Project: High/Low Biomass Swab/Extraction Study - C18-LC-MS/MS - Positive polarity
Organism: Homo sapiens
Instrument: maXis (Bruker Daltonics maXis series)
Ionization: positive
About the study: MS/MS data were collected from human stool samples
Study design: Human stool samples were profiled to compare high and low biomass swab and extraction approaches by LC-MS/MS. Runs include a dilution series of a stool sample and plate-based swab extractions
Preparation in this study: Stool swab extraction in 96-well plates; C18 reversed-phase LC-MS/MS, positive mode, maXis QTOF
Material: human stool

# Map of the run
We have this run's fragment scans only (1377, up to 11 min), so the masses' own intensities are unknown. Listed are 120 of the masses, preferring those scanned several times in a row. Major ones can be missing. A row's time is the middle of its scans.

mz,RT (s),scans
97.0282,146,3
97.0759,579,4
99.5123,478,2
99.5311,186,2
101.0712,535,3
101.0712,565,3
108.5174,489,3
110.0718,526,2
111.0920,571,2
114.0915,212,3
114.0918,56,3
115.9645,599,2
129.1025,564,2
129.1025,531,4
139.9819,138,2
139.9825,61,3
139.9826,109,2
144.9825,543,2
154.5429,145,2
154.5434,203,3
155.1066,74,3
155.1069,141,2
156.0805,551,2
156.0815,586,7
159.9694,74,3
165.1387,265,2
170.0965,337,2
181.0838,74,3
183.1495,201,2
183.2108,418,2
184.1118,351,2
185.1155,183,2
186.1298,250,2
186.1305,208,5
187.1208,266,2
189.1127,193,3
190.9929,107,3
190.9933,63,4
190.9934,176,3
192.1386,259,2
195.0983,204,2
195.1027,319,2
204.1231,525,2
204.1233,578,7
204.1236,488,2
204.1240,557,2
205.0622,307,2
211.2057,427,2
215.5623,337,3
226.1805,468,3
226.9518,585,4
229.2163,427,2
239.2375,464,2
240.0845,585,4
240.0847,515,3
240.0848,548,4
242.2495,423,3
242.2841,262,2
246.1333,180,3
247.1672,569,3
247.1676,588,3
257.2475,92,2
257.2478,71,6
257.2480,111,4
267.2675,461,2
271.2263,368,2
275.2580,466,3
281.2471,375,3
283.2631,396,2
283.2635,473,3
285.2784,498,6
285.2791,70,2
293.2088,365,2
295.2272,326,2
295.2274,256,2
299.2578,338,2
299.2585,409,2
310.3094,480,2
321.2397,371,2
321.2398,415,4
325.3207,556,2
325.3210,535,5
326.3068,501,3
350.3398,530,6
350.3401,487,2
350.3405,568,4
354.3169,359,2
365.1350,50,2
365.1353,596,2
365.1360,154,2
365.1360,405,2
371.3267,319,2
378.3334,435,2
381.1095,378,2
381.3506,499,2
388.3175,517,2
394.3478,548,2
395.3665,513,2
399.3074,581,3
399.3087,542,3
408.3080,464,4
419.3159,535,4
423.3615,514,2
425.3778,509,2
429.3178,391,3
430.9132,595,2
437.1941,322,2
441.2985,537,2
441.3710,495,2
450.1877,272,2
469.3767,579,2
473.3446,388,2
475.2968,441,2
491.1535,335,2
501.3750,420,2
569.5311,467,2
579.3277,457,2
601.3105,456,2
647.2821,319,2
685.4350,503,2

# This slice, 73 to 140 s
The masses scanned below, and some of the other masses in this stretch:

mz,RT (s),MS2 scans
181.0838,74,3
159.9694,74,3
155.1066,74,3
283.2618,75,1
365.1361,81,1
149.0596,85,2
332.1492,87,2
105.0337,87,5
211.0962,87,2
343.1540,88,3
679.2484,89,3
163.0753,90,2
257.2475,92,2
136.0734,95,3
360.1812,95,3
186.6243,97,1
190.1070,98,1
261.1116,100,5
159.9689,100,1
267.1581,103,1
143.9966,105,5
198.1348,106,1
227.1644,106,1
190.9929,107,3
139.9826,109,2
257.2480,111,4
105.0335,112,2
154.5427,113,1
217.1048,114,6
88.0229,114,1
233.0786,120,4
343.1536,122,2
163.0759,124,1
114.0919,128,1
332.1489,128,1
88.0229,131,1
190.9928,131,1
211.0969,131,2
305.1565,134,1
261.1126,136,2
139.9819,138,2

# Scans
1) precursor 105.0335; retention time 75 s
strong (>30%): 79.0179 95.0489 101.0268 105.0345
Tentative composition C7H5O+.

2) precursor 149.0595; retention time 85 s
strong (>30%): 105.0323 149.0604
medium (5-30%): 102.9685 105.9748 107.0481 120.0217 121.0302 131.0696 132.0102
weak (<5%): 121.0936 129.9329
Tentative composition C9H9O2+. Possibly formed in the source.

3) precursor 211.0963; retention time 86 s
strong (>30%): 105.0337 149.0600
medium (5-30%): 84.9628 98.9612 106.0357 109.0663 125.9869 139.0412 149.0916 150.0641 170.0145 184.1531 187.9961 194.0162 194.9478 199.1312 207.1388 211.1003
Likely formula C11H14O4 ([M+H]+, ion C11H15O4+). (p = 0.78).
Peak assignments: 105.0337 C7H5O+ | 109.0663 C7H9O+ | 149.0600 C9H9O2+
Candidates for C11H14O4 [M+H]+, with the chance of each: 2-(2-Hydroxyethoxy)ethyl benzoate, O=C(OCCOCCO)c1ccccc1 13% | other 87%

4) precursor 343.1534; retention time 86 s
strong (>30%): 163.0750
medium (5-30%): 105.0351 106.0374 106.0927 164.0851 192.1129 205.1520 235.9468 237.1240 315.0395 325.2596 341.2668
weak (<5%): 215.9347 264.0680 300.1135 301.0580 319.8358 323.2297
Likely Di(propylene glycol) dibenzoate, CC(COCC(C)OC(=O)c1ccccc1)OC(=O)c1ccccc1 or a close isomer (C20H22O5, [M+H]+). (p = 0.74).
Peak assignments: 105.0351 C7H5O+ | 163.0750 C10H11O2+
Candidates for C20H22O5 [M+H]+, with the chance of each: Di(propylene glycol) dibenzoate, CC(COCC(C)OC(=O)c1ccccc1)OC(=O)c1ccccc1 43% | 2-(2-benzoyloxypropoxy)propyl benzoate, CC(COC(=O)c1ccccc1)OCC(C)OC(=O)c1ccccc1 5% | other 52%

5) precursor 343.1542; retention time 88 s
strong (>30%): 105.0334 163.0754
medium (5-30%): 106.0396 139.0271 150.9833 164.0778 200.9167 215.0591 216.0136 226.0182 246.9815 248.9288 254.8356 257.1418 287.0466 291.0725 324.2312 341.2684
Likely Di(propylene glycol) dibenzoate, CC(COCC(C)OC(=O)c1ccccc1)OC(=O)c1ccccc1 or a close isomer (C20H22O5, [M+H]+). (p = 0.74).
Peak assignments: 105.0334 C7H5O+ | 163.0754 C10H11O2+
Candidates for C20H22O5 [M+H]+, with the chance of each: Di(propylene glycol) dibenzoate, CC(COCC(C)OC(=O)c1ccccc1)OC(=O)c1ccccc1 43% | 3-(3-benzoyloxypropoxy)propyl benzoate, O=C(OCCCOCCCOC(=O)c1ccccc1)c1ccccc1 6% | 2-(2-benzoyloxypropoxy)propyl benzoate, CC(COC(=O)c1ccccc1)OCC(C)OC(=O)c1ccccc1 6% | other 45%

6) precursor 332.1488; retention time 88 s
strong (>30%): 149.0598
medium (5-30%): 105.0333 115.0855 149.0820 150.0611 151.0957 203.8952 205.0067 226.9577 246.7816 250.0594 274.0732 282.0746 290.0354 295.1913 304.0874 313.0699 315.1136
Tentative composition C18H22NO5+. (p = 0.59).
Peak assignments: 105.0333 C7H5O+ | 149.0598 C9H9O2+ | 149.0820 C6H13O4+ | 151.0957 C6H15O4+ | 274.0732 C14H12NO5+

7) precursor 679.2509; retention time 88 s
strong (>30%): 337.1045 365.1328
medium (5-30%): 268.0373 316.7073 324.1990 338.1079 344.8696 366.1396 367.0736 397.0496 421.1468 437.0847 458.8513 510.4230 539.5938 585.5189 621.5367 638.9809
Tentative formulas, best first: C33H44O13P+, score 0.08.

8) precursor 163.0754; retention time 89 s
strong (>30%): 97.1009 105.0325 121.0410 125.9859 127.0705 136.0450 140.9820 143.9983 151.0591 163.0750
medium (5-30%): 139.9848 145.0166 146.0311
Tentative composition C10H11O2+. Possibly formed in the source. Much of the strong signal is not assigned to this ion.

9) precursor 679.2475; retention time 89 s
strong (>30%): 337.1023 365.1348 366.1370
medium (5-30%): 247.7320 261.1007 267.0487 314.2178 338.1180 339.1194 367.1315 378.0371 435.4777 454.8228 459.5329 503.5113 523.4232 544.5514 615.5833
Tentative composition C35H35N8O5S+. (p = 0.57).
Candidates for C35H34N8O5S [M+H]+, with the chance of each: [C-]#[N+]C(=Cc1cc2c(s1)-c1ccc(N(C)CCOC(=O)NCc3ccc(COc4nc(N)nc5nc[nH]c45)cc3)cc1C2(C)C)C(=O)OC 20% | COC(=O)C(C#N)=Cc1cc2c(s1)-c1ccc(N(C)CCOC(=O)NCc3ccc(COc4nc(N)nc5nc[nH]c45)cc3)cc1C2(C)C 8% | other 72%

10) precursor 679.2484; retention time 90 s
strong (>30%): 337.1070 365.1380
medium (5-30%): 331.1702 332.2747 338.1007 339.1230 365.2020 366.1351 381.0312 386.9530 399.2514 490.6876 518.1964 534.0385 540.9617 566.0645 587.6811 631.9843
Tentative composition C35H35N8O5S+. (p = 0.57).
Candidates for C35H34N8O5S [M+H]+, with the chance of each: [C-]#[N+]C(=Cc1cc2c(s1)-c1ccc(N(C)CCOC(=O)NCc3ccc(COc4nc(N)nc5nc[nH]c45)cc3)cc1C2(C)C)C(=O)OC 20% | COC(=O)C(C#N)=Cc1cc2c(s1)-c1ccc(N(C)CCOC(=O)NCc3ccc(COc4nc(N)nc5nc[nH]c45)cc3)cc1C2(C)C 5% | other 75%

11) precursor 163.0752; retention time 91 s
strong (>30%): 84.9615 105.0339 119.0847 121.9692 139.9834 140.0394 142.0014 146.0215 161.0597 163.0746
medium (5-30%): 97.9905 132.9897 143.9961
Tentative composition C10H11O2+. This scan alone may not settle the call. Much of the strong signal is not assigned to this ion.

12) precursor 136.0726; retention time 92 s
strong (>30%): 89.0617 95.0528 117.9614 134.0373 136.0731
Tentative composition C6H11NNaO+. Another ion of the same compound would help confirm this. Much of the strong signal is not assigned to this ion.

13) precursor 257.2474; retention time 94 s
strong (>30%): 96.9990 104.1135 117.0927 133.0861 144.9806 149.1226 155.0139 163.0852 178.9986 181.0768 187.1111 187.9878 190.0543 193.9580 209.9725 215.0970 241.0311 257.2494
Tentative composition C16H33O2+. This scan alone may not settle the call. Much of the strong signal is not assigned to this ion.

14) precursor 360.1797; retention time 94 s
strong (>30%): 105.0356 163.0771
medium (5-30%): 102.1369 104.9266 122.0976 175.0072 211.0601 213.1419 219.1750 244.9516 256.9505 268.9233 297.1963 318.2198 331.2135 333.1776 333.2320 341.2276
The ion is C20H26NO5+. This scan alone may not settle the call. Much of the strong signal is not assigned to this ion.

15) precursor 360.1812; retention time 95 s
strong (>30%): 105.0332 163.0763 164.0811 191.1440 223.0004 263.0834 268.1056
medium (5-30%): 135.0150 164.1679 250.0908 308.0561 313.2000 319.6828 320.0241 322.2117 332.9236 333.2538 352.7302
Tentative composition C20H26NO5+. Much of the strong signal is not assigned to this ion.

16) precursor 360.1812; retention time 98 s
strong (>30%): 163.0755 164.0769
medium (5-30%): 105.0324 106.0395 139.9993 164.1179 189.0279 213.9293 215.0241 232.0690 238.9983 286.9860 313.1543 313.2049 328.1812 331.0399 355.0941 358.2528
Tentative composition C20H26NO5+. Much of the strong signal is not assigned to this ion.

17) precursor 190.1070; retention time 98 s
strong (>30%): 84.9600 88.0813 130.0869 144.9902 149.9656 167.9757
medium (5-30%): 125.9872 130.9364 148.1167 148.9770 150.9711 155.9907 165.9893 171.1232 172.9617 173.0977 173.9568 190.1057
Tentative composition C8H16NO4+. This scan alone may not settle the call. Much of the strong signal is not assigned to this ion.

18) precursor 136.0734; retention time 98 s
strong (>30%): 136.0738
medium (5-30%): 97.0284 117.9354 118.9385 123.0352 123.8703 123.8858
Tentative composition C6H11NNaO+. Another ion of the same compound would help confirm this.

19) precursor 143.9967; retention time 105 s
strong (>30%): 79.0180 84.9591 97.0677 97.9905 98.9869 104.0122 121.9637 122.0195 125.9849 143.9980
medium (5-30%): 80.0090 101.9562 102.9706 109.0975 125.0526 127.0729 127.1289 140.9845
Mass differences fit H2O to 125.9849, CH2O2 to 97.9905. Small ions: 79.0180 C5H3O+.

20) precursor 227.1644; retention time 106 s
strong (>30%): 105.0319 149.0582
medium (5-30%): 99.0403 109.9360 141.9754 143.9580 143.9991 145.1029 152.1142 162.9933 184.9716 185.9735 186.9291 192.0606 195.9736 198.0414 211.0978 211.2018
Tentative composition C13H23O3+. Much of the strong signal is not assigned to this ion.

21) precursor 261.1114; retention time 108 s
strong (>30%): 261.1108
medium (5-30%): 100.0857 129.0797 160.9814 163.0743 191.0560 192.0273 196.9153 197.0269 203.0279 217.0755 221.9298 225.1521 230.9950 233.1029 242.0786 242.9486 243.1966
Tentative composition C13H18NaO4+. Another ion of the same compound would help confirm this. Much of the strong signal is not assigned to this ion.

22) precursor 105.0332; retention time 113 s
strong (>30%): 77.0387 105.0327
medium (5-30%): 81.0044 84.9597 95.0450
Likely formula C7H4O ([M+H]+, ion C7H5O+).

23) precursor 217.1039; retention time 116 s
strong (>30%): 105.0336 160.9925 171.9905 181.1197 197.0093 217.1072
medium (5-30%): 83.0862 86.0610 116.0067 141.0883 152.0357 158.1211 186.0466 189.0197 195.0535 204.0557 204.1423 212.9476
Unknown.

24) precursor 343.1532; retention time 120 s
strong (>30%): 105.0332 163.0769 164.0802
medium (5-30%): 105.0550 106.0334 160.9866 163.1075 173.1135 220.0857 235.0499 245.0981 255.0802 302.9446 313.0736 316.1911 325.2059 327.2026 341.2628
Likely Di(propylene glycol) dibenzoate, CC(COCC(C)OC(=O)c1ccccc1)OC(=O)c1ccccc1 or a close isomer (C20H22O5, [M+H]+). Much of the strong signal is not assigned to this ion.

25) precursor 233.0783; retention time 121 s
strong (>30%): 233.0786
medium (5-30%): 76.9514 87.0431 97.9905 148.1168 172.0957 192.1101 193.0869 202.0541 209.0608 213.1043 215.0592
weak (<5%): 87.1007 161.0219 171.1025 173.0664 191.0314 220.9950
Tentative composition C11H14NaO4+. Another ion of the same compound would help confirm this.

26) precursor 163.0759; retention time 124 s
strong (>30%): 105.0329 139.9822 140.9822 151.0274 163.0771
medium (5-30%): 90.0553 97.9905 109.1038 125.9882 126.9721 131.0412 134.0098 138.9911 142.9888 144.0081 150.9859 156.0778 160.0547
Tentative composition C10H11O2+. This scan alone may not settle the call. Much of the strong signal is not assigned to this ion.

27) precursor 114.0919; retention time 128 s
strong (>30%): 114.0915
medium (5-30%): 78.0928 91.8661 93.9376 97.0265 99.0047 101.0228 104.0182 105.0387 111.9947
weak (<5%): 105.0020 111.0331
Tentative composition C6H12NO+.

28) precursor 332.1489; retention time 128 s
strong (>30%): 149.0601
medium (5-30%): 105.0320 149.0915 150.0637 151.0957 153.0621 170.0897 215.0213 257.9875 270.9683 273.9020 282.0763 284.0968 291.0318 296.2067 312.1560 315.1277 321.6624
Tentative composition C18H22NO5+. (p = 0.82).
Peak assignments: 149.0601 C9H9O2+ | 151.0957 C6H15O4+
Candidates for C18H18O5 [M+NH4]+, with the chance of each: Diethylene glycol dibenzoate, O=C(OCCOCCOC(=O)c1ccccc1)c1ccccc1 13% | other 87%

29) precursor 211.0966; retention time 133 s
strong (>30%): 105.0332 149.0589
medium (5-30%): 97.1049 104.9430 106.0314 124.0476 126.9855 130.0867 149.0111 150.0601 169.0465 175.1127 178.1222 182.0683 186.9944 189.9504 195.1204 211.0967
Tentative composition C11H15O4+.

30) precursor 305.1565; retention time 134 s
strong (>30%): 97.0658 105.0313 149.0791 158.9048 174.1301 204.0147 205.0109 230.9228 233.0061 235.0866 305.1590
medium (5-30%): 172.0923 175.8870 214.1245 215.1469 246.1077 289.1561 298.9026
Tentative composition C12H26NaO7+. Another ion of the same compound would help confirm this. Much of the strong signal is not assigned to this ion.

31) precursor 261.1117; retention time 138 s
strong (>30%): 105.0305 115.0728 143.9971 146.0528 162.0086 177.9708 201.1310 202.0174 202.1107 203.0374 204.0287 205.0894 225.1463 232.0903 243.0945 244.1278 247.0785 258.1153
Tentative composition C13H18NaO4+. Another ion of the same compound would help confirm this. Much of the strong signal is not assigned to this ion.

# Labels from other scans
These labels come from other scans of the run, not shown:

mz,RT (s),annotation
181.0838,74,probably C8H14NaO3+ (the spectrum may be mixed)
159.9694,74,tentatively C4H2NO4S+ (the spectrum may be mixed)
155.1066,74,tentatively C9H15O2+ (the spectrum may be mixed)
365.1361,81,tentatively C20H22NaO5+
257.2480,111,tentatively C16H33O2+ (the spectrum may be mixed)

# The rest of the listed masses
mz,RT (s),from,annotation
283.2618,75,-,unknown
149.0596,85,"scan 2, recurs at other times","tentatively C9H9O2+ (perhaps background, or a peak's tail)"
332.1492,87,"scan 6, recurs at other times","tentatively C18H22NO5+ (perhaps background, or a peak's tail)"
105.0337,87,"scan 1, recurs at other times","tentatively C7H5O+ (perhaps background, or a peak's tail)"
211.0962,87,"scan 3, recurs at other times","probably C11H14O4 [M+H]+ (perhaps background, or a peak's tail)"
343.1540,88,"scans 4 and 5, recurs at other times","likely Di(propylene glycol) dibenzoate or an isomer, C20H22O5 [M+H]+, usually a lab contaminant (perhaps background, or a peak's tail)"
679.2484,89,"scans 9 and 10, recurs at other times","tentatively C35H35N8O5S+ (perhaps background, or a peak's tail)"
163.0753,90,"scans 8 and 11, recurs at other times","tentatively C10H11O2+ (the spectrum may be mixed) (perhaps background, or a peak's tail)"
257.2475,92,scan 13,tentatively C16H33O2+ (the spectrum may be mixed)
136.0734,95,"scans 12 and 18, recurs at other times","tentatively C6H11NNaO+ (the spectrum may be mixed) (perhaps background, or a peak's tail)"
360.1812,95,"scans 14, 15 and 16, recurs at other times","probably C20H26NO5+ (the spectrum may be mixed) (perhaps background, or a peak's tail)"
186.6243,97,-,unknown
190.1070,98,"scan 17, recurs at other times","tentatively C8H16NO4+ (the spectrum may be mixed) (perhaps background, or a peak's tail)"
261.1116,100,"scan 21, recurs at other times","tentatively C13H18NaO4+ (the spectrum may be mixed) (perhaps background, or a peak's tail)"
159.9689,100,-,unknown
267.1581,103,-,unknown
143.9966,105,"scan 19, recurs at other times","unknown (perhaps background, or a peak's tail)"
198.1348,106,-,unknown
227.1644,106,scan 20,tentatively C13H23O3+ (the spectrum may be mixed)
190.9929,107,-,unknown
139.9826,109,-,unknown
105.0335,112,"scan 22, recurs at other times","probably C7H4O [M+H]+ (perhaps background, or a peak's tail)"
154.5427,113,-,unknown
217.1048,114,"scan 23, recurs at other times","unknown (perhaps background, or a peak's tail)"
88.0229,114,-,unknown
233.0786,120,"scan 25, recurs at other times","tentatively C11H14NaO4+ (perhaps background, or a peak's tail)"
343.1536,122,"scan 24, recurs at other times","likely Di(propylene glycol) dibenzoate or an isomer, C20H22O5 [M+H]+ (the spectrum may be mixed), usually a lab contaminant (perhaps background, or a peak's tail)"
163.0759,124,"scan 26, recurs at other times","tentatively C10H11O2+ (the spectrum may be mixed) (perhaps background, or a peak's tail)"
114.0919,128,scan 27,tentatively C6H12NO+
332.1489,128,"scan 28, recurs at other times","tentatively C18H22NO5+ (perhaps background, or a peak's tail)"
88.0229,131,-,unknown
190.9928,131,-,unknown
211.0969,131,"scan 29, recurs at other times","tentatively C11H15O4+ (perhaps background, or a peak's tail)"
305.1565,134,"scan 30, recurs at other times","tentatively C12H26NaO7+ (the spectrum may be mixed) (perhaps background, or a peak's tail)"
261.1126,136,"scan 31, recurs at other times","tentatively C13H18NaO4+ (the spectrum may be mixed) (perhaps background, or a peak's tail)"
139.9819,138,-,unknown